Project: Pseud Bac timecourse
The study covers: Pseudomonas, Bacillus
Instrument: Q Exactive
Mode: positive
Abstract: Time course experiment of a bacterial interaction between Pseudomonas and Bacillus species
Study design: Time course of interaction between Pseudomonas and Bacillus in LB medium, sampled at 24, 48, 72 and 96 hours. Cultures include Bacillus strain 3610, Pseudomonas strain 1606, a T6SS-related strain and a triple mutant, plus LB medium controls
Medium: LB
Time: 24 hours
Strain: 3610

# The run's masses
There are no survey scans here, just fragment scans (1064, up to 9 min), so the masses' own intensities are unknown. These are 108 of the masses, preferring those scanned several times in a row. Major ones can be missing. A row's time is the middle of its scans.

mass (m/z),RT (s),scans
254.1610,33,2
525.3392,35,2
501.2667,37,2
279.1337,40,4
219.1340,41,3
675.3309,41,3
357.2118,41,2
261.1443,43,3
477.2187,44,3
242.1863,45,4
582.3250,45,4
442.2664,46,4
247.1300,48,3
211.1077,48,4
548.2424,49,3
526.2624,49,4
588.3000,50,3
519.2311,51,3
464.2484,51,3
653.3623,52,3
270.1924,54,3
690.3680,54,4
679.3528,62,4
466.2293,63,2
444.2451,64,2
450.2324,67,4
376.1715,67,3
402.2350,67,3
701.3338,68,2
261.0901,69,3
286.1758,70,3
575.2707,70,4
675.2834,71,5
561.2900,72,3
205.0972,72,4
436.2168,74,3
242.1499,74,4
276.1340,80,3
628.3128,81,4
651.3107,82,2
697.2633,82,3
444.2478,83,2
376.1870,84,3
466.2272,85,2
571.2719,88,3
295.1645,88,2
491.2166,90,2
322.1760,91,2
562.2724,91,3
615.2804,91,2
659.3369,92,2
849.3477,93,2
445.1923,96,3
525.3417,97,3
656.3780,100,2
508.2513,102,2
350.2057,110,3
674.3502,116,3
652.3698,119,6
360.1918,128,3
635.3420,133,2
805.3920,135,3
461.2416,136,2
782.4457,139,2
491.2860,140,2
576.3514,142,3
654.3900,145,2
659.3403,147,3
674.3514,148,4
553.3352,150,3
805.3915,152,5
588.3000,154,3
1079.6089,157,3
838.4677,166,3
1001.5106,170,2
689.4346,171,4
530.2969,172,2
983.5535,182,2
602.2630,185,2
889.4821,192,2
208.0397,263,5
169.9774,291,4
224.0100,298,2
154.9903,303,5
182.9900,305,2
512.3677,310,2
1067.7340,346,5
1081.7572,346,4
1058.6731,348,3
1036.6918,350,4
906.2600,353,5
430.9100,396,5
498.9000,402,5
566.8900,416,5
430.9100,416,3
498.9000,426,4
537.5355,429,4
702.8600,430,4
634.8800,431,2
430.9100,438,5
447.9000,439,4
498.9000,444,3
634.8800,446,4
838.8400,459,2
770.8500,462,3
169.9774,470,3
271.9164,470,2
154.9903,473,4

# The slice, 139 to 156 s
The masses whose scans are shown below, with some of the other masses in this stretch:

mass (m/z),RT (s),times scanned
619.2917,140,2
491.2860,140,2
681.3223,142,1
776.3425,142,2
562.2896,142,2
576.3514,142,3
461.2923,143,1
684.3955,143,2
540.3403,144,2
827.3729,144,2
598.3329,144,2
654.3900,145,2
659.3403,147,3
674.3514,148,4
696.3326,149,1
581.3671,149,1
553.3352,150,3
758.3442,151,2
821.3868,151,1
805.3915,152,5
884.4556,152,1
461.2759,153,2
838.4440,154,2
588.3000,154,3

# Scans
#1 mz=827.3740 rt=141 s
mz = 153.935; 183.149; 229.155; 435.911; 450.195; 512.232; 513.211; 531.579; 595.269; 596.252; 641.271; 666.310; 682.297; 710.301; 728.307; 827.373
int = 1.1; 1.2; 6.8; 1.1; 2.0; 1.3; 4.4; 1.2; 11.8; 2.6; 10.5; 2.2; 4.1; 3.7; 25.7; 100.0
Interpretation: C37H56N8NaO10S+; most likely C37H56N8O10S as [M+Na]+. No structure assigned. This ion alone may not settle the call.
Fragment ions:
m/z 183.149 C10H19N2O+
m/z 229.155 C11H21N2O3+
m/z 827.373 C37H56N8NaO10S+ (precursor)

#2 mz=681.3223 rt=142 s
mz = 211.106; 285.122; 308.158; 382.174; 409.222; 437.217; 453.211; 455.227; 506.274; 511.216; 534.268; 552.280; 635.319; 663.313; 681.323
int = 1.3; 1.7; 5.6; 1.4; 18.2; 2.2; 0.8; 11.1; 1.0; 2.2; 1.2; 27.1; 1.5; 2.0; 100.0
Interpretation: [M+Na]+ of C32H46N6O9; a weak lead is CC(NC(=O)C(N)C(C)C)C(=O)N1CCCC1C(=O)NC(Cc1ccccc1)C(=O)N1CCCC1C(=O)NC(CCC(=O)O)C(=O)O or something close to it.
Structure candidates for C32H46N6O9 [M+Na]+, most likely first:
CC(NC(=O)C(N)C(C)C)C(=O)N1CCCC1C(=O)NC(Cc1ccccc1)C(=O)N1CCCC1C(=O)NC(CCC(=O)O)C(=O)O: 0.35
none of these: 0.65
Fragment ions:
m/z 285.122 C14H18N2NaO3+
m/z 308.158 C13H23N3NaO4+
m/z 382.174 C19H25N3NaO4+
m/z 552.280 C27H39N5NaO6+ (loss of C5H7NO3)
m/z 635.319 C31H44N6NaO7+ (loss of CH2O2)
m/z 663.313 C32H44N6NaO8+ (loss of H2O)
m/z 681.323 C32H46N6NaO9+ (precursor)

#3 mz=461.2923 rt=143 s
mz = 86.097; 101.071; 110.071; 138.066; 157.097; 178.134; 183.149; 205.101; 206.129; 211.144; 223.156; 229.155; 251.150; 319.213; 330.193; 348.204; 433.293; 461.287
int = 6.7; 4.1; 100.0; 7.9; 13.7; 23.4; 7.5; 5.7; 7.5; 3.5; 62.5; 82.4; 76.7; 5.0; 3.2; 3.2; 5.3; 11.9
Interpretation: Fragments with one fitting formula: 157.097 C7H13N2O2+, 138.066 C6H8N3O+, 110.071 C5H8N3+, 86.097 C5H12N+. Commonly read as 110.071 (histidine immonium), though other structures fit.

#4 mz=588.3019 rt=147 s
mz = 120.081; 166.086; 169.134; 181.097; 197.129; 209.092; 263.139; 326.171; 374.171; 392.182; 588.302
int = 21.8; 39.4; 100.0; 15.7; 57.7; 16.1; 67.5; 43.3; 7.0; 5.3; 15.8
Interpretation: [M+H]+ of C29H41N5O8; probably CC(C)C(NC(=O)C1CCCN1)C(=O)NC(CCC(=O)O)C(=O)N1CCCC1C(=O)NC(Cc1ccccc1)C(=O)O or a near isomer. Class: Polypeptides.
Fragment ions:
m/z 120.081 C8H10N+
m/z 166.086 C9H12NO2+
m/z 169.134 C9H17N2O+
m/z 181.097 C9H13N2O2+
m/z 197.129 C10H17N2O2+
m/z 209.092 C10H13N2O3+
m/z 263.139 C14H19N2O3+
m/z 326.171 C15H24N3O5+
m/z 374.171 C19H24N3O5+
m/z 392.182 C19H26N3O6+ (loss of C10H16N2O2)
m/z 588.302 C29H42N5O8+ (precursor)

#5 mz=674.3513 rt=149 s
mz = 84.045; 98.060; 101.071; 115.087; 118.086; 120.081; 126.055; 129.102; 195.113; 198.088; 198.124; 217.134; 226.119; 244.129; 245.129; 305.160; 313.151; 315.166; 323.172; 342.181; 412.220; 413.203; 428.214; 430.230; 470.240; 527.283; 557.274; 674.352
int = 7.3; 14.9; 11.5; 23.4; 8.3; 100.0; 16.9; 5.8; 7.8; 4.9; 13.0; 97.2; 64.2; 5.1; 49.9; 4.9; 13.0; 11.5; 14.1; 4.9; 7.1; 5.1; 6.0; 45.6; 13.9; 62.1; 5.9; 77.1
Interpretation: [M+H]+ of C32H47N7O9; probably CC(C)C(NC(=O)C(CO)NC(=O)C(CCC(N)=O)NC(=O)C1CCCN1C(=O)C1CCCN1C(=O)C(N)Cc1ccccc1)C(=O)O or a near isomer. Class: Polypeptides.
Fragment ions:
m/z 84.045 C4H6NO+
m/z 98.060 C5H8NO+
m/z 101.071 C4H9N2O+
m/z 115.087 C5H11N2O+
m/z 118.086 C5H12NO2+
m/z 120.081 C8H10N+
m/z 126.055 C6H8NO2+
m/z 129.102 C6H13N2O+
m/z 195.113 C10H15N2O2+
m/z 198.088 C8H12N3O3+
m/z 198.124 C9H16N3O2+
m/z 217.134 C13H17N2O+
m/z 226.119 C10H16N3O3+
m/z 244.129 C10H18N3O4+
m/z 245.129 C14H17N2O2+
m/z 313.151 C13H21N4O5+
m/z 342.181 C19H24N3O3+
m/z 412.220 C18H30N5O6+
m/z 413.203 C18H29N4O7+
m/z 428.214 C18H30N5O7+
m/z 430.230 C18H32N5O7+
m/z 527.283 C23H39N6O8+ (loss of C9H9NO)
m/z 674.352 C32H48N7O9+ (precursor)

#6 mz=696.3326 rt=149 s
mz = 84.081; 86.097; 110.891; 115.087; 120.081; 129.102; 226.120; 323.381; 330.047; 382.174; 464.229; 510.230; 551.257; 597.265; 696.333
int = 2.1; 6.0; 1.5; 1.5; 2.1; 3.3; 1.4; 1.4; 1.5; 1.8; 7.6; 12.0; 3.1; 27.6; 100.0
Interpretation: Appears at about the same time as scan 5, and the two masses fit one molecule, C32H47N7O9, as [M+H]+ there and [M+Na]+ here. [M+Na]+ of C32H47N7O9; a weak lead is CC(C)C(NC(=O)C(CO)NC(=O)C(CCC(N)=O)NC(=O)C1CCCN1C(=O)C1CCCN1C(=O)C(N)Cc1ccccc1)C(=O)O or something close to it. This scan alone may not settle the call.
Fragment ions:
m/z 84.081 C5H10N+
m/z 86.097 C5H12N+
m/z 115.087 C5H11N2O+
m/z 120.081 C8H10N+
m/z 129.102 C6H13N2O+
m/z 226.120 C13H17NNaO+
m/z 330.047 C13H8N5O6+
m/z 551.257 C26H36N6NaO6+ (loss of C6H11NO3)
m/z 696.333 C32H47N7NaO9+ (precursor)

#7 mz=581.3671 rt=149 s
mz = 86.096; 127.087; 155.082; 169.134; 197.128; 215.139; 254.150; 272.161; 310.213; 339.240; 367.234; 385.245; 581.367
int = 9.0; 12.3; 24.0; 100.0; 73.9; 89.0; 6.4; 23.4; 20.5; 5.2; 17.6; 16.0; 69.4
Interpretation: [M+H]+ of C28H48N6O7; a weak lead is CC(C)CC(NC(=O)C(NC(=O)C1CCCN1)C(C)C)C(=O)NCC(=O)N1CCCC1C(=O)NC(C(=O)O)C(C)C or something close to it. Class: Polypeptides.
Structure candidates for C28H48N6O7 [M+H]+, most likely first:
CC(C)CC(NC(=O)C(NC(=O)C1CCCN1)C(C)C)C(=O)NCC(=O)N1CCCC1C(=O)NC(C(=O)O)C(C)C: 0.42
none of these: 0.58
Fragment ions:
m/z 86.096 C5H12N+
m/z 127.087 C6H11N2O+
m/z 155.082 C7H11N2O2+
m/z 169.134 C9H17N2O+
m/z 197.128 C10H17N2O2+
m/z 215.139 C10H19N2O3+
m/z 254.150 C12H20N3O3+
m/z 272.161 C12H22N3O4+
m/z 310.213 C16H28N3O3+
m/z 339.240 C17H31N4O3+
m/z 367.234 C18H31N4O4+
m/z 385.245 C18H33N4O5+ (loss of C10H16N2O2)
m/z 581.367 C28H49N6O7+ (precursor)

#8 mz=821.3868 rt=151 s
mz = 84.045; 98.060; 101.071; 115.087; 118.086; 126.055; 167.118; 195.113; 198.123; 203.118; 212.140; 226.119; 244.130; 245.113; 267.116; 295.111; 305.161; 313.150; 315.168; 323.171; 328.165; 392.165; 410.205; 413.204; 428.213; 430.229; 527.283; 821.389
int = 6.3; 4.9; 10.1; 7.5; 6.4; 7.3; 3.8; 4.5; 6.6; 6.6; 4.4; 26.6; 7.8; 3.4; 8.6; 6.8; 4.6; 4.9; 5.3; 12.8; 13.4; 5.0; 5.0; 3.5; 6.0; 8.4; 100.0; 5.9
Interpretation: Fragments with one fitting formula: 126.055 C6H8NO2+, 118.086 C5H12NO2+, 115.087 C5H11N2O+, 101.071 C4H9N2O+, 84.045 C4H6NO+.

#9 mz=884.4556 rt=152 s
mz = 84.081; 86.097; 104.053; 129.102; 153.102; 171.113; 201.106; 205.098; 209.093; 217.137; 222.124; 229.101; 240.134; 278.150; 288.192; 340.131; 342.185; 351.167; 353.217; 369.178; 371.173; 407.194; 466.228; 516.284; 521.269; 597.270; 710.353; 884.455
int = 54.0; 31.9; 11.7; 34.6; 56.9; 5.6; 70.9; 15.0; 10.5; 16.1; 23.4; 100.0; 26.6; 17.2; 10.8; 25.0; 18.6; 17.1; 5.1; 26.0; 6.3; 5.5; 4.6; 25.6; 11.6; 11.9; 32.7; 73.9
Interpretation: Fragments with one fitting formula: 171.113 C8H15N2O2+, 153.102 C8H13N2O+, 129.102 C6H13N2O+, 86.097 C5H12N+, 84.081 C5H10N+. Commonly read as 86.097 (leucine or isoleucine immonium), 84.081 (lysine or pipecolate immonium), though other structures fit.

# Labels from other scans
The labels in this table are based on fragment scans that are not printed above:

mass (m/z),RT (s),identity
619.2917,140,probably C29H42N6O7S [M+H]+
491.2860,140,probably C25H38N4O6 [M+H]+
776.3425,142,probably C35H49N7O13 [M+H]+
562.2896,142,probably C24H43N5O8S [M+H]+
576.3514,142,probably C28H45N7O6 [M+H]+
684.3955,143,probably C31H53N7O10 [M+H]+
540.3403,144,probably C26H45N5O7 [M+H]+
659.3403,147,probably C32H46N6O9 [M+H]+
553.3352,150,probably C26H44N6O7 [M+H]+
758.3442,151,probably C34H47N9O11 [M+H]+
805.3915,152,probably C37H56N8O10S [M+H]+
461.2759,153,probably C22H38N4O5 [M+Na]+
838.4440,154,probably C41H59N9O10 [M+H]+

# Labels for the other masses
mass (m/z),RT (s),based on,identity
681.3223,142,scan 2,"tentatively CC(NC(=O)C(N)C(C)C)C(=O)N1CCCC1C(=O)NC(Cc1ccccc1)C(=O)N1CCCC1C(=O)NC(CCC(=O)O)C(=O)O or an isomer, C32H46N6O9 [M+Na]+"
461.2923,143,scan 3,unknown
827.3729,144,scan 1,probably C37H56N8O10S [M+Na]+
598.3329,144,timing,probably [M+Na]+ of the molecule that gives 576.3514 (C28H45N7O6)
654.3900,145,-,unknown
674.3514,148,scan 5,"likely CC(C)C(NC(=O)C(CO)NC(=O)C(CCC(N)=O)NC(=O)C1CCCN1C(=O)C1CCCN1C(=O)C(N)Cc1ccccc1)C(=O)O or an isomer, C32H47N7O9 [M+H]+"
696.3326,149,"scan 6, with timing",probably [M+Na]+ of the molecule that gives 674.3514 (C32H47N7O9)
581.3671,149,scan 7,"tentatively CC(C)CC(NC(=O)C(NC(=O)C1CCCN1)C(C)C)C(=O)NCC(=O)N1CCCC1C(=O)NC(C(=O)O)C(C)C or an isomer, C28H48N6O7 [M+H]+"
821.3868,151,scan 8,unknown
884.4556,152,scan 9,unknown
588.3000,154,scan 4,"likely CC(C)C(NC(=O)C1CCCN1)C(=O)NC(CCC(=O)O)C(=O)N1CCCC1C(=O)NC(Cc1ccccc1)C(=O)O or an isomer, C29H41N5O8 [M+H]+"

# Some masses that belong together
- At 142 s, 2 masses probably come from one molecule, C28H45N7O6: 576.3514 [M+H]+ and 598.3329 [M+Na]+.
- At 148 s, 2 masses probably come from one molecule, likely CC(C)C(NC(=O)C(CO)NC(=O)C(CCC(N)=O)NC(=O)C1CCCN1C(=O)C1CCCN1C(=O)C(N)Cc1ccccc1)C(=O)O or an isomer (C32H47N7O9): 674.3514 [M+H]+ and 696.3326 [M+Na]+.